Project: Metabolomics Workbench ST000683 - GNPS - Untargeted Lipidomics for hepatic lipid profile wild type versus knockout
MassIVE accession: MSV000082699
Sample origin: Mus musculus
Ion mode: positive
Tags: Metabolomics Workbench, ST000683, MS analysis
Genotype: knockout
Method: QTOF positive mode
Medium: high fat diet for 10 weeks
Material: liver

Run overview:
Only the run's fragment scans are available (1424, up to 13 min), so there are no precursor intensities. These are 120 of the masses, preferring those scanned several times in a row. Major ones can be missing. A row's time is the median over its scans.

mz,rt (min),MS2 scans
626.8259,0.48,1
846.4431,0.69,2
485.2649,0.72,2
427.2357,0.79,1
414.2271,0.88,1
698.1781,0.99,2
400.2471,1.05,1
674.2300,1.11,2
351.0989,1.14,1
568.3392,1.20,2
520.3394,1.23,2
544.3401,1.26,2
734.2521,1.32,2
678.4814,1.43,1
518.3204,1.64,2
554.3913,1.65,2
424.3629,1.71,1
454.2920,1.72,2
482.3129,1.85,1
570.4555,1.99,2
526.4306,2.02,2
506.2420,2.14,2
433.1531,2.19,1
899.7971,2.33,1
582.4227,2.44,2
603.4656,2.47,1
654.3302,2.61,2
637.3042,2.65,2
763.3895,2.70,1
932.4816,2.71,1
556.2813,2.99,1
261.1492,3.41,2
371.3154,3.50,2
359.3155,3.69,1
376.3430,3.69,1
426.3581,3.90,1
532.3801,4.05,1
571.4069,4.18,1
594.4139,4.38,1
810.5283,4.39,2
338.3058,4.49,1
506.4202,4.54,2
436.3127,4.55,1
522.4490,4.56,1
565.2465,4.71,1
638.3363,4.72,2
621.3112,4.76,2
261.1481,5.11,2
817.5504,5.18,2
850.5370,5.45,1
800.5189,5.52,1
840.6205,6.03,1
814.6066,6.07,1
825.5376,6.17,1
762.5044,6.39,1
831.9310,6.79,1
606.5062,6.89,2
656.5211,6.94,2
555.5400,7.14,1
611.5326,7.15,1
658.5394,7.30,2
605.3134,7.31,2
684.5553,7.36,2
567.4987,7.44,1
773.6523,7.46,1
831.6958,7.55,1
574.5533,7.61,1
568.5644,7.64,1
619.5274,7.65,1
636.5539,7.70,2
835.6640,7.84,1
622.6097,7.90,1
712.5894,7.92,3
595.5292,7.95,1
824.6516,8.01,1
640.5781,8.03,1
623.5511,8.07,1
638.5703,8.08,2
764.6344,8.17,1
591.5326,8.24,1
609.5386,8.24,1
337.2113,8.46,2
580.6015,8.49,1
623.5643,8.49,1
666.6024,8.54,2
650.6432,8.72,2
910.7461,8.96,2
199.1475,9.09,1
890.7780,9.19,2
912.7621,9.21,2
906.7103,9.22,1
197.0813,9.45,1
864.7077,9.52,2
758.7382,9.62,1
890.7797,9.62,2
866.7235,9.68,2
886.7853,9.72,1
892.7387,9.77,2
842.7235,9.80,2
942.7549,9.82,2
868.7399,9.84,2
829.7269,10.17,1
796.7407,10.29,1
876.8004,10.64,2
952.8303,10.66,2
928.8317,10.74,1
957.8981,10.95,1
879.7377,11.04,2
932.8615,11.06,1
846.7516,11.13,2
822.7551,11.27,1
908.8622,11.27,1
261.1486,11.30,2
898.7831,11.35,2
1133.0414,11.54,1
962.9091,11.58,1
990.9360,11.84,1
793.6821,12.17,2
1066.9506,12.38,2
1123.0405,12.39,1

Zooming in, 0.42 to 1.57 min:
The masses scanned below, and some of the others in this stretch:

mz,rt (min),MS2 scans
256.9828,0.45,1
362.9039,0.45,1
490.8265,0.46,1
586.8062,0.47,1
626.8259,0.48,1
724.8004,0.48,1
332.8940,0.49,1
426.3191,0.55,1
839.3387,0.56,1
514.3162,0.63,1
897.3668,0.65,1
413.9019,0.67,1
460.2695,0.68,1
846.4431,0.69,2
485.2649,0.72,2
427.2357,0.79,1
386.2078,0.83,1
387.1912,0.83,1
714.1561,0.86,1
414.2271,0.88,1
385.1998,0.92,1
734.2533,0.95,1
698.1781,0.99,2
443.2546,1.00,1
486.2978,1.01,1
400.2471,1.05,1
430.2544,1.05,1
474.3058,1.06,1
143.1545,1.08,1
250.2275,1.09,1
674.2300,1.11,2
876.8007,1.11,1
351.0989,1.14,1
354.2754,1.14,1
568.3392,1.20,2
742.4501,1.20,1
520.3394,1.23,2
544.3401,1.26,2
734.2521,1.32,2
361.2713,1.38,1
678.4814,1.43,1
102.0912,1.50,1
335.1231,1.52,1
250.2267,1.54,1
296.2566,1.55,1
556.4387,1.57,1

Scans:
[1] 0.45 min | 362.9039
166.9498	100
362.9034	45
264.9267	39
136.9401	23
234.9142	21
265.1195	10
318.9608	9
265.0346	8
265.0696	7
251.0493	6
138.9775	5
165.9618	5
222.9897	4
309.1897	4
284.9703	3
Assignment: Likely inorganic or metal-containing ion. (p = 0.80)

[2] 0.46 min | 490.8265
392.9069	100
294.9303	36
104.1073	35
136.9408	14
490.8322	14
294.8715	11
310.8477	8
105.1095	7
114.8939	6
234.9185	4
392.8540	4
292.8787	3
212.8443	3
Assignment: Likely inorganic or metal-containing ion. (p = 0.80)

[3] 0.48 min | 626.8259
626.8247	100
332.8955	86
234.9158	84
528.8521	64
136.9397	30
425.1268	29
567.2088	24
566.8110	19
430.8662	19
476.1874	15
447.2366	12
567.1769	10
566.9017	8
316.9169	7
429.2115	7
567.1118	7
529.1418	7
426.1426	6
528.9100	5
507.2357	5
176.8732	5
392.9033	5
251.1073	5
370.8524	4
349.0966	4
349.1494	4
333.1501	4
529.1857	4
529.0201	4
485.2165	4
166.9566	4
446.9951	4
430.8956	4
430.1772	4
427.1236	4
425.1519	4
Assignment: Likely inorganic or metal-containing ion. (p = 0.80)

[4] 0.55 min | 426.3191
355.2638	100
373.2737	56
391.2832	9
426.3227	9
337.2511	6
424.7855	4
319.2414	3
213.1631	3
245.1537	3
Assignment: [M+NH4]+ of C24H40O5; best candidate, uncertain: cholic acid, CC(CCC(=O)O)C1CCC2C3C(O)CC4CC(O)CCC4(C)C3CC(O)C12C. (p = 0.64). Class: Steroids and steroid derivatives.
Annotated peaks:
  426.3227 = C24H44NO5+ (precursor)
  391.2832 = C24H39O4+ (H2O + NH3 lost)
  373.2737 = C24H37O3+ (2 H2O + NH3 lost)
  355.2638 = C24H35O2+
  337.2511 = C24H33O+
Candidates for C24H40O5 [M+NH4]+, with the chance of each:
  cholic acid, CC(CCC(=O)O)C1CCC2C3C(O)CC4CC(O)CCC4(C)C3CC(O)C12C: 0.64
  avicholic acid, CC(CCC(=O)O)C1C(O)CC2C3C(O)CC4CC(O)CCC4(C)C3CCC21C: 0.04
  not listed: 0.32

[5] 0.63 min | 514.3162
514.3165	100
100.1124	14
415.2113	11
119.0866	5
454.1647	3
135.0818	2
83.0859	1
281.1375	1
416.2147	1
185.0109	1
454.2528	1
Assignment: Ranked ion formulas (unconfirmed): C30H44NO6+, score 0.59. If C30H44NO6+: peaks explained: 415.2113 C24H31O6+, 281.1375 C15H21O5+, 135.0818 C9H11O+, 119.0866 C9H11+, 100.1124 C6H14N+, 83.0859 C6H11+.

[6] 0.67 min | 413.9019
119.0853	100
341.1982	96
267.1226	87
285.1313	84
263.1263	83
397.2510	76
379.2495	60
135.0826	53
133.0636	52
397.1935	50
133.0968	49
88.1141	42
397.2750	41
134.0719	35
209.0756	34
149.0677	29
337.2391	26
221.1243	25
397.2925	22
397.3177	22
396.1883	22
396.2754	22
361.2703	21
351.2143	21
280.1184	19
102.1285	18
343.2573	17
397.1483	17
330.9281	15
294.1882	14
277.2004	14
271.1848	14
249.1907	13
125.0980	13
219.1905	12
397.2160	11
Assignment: Small ions: 133.0968 C5H13N2O2+, 119.0853 C9H11+, 102.1285 C6H16N+.

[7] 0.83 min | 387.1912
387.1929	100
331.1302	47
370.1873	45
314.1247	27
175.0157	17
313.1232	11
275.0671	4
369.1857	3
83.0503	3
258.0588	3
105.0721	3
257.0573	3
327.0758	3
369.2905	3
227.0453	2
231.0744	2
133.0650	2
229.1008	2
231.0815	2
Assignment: Mass differences fit C4H8 to 331.1302. Small ions: 83.0503 C5H7O+.

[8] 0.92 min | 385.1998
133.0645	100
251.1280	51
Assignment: C23H29O5+; most likely C23H28O5 as [M+H]+. No structure assigned. (p = 0.85).
Annotated peaks:
  251.1280 = C14H19O4+ (C9H10O lost)
  133.0645 = C9H9O+

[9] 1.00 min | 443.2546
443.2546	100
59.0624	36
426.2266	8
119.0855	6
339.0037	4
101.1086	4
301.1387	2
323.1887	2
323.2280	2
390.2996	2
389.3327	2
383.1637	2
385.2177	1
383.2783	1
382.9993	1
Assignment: Mass differences fit NH3 to 426.2266. Small ions: 119.0855 C9H11+, 101.1086 C5H13N2+.

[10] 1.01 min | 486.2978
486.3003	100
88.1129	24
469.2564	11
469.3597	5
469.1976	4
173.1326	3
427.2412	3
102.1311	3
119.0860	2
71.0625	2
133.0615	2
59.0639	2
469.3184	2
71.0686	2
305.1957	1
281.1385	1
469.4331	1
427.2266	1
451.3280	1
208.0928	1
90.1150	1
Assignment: Small ions: 173.1326 C13H17+, 119.0860 C9H11+, 88.1129 C5H14N+.

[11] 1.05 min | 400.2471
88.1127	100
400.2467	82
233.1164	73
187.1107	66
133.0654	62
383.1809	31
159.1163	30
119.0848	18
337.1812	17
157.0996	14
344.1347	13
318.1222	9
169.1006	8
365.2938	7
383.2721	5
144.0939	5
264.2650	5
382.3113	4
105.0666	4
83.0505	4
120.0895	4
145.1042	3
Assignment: Ranked ion formulas (unconfirmed): C24H34NO4+, score 0.72. If C24H34NO4+: assigned product ions: 337.1812 C22H25O3+, 233.1164 C14H17O3+, 187.1107 C13H15O+, 169.1006 C13H13+, 159.1163 C12H15+, 133.0654 C9H9O+, 119.0848 C9H11+, 88.1127 C5H14N+.

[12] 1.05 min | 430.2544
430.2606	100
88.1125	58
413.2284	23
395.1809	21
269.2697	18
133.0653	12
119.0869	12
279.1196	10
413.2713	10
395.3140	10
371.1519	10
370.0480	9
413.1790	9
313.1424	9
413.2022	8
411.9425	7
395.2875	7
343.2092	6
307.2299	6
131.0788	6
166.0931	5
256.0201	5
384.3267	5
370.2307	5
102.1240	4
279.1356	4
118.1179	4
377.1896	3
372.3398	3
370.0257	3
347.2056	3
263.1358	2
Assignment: Mass differences fit NH3 to 413.2284. Small ions: 88.1125 C5H14N+.

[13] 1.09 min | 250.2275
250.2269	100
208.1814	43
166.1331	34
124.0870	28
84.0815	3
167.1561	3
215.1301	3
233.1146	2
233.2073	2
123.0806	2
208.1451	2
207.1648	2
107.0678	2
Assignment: C15H28N3+; most likely C15H27N3 as [M+H]+. No structure assigned. (p = 0.87).
Annotated peaks:
  250.2269 = C15H28N3+ (precursor)
  208.1814 = C12H22N3+ (C3H6 lost)
  166.1331 = C9H16N3+ (C6H12 lost)
  124.0870 = C6H10N3+ (C9H18 lost)
  84.0815 = C5H10N+ (C10H18N2 lost)

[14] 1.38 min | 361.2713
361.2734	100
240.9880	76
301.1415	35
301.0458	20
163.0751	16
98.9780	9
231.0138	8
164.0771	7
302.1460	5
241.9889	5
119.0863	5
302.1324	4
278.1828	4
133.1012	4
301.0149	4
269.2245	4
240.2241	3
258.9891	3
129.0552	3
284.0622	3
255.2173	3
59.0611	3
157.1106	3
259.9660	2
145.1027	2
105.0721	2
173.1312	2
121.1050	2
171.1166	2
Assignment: Small ions: 133.1012 C10H13+, 119.0863 C9H11+.

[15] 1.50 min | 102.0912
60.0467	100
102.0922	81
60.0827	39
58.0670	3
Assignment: Best ion formula, uncertain: C5H12NO+.

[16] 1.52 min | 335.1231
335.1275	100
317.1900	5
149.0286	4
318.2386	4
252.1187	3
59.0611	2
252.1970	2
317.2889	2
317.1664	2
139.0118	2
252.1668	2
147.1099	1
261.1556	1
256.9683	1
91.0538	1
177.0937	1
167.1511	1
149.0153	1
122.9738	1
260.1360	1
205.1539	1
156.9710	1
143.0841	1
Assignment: Composition C19H20NaO4+; not identified further. Another ion of the same compound would help confirm this.

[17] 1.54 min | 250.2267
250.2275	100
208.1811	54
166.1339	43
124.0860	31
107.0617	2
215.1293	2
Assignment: C15H28N3+; most likely C15H27N3 as [M+H]+. No structure assigned. (p = 0.87).
Annotated peaks:
  250.2275 = C15H28N3+ (precursor)
  208.1811 = C12H22N3+ (C3H6 lost)
  166.1339 = C9H16N3+ (C6H12 lost)
  124.0860 = C6H10N3+ (C9H18 lost)

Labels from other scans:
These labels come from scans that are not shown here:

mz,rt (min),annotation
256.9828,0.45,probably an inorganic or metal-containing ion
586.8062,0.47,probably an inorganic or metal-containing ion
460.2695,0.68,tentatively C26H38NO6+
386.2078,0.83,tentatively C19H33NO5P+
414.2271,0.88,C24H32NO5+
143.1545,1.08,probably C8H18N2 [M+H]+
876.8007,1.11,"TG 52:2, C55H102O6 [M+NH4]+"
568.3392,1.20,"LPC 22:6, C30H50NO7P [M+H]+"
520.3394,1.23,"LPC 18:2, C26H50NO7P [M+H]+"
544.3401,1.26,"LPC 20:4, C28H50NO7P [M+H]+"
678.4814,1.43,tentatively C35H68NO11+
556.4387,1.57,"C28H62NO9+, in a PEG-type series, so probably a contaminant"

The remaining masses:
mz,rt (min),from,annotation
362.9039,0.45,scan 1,probably an inorganic or metal-containing ion
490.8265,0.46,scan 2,probably an inorganic or metal-containing ion
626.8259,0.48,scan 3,probably an inorganic or metal-containing ion
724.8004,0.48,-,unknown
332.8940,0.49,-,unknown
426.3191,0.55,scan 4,"tentatively cholic acid, C24H40O5 [M+NH4]+"
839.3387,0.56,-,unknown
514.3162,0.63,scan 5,unknown
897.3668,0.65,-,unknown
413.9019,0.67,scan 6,unknown
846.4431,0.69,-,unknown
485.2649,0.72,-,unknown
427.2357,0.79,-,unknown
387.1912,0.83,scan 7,unknown
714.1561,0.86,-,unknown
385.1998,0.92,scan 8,probably C23H28O5 [M+H]+
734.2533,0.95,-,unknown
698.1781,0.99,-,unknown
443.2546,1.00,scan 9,unknown
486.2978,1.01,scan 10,unknown
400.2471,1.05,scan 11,unknown
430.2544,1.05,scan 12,unknown
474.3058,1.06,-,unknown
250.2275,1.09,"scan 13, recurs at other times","probably C15H27N3 [M+H]+ (perhaps background, or a peak's tail)"
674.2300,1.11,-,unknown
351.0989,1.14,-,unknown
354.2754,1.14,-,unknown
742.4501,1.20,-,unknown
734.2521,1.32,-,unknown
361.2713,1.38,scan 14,unknown
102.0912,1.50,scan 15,tentatively C5H12NO+
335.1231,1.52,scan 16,probably C19H20NaO4+
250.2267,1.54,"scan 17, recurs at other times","probably C15H27N3 [M+H]+ (perhaps background, or a peak's tail)"
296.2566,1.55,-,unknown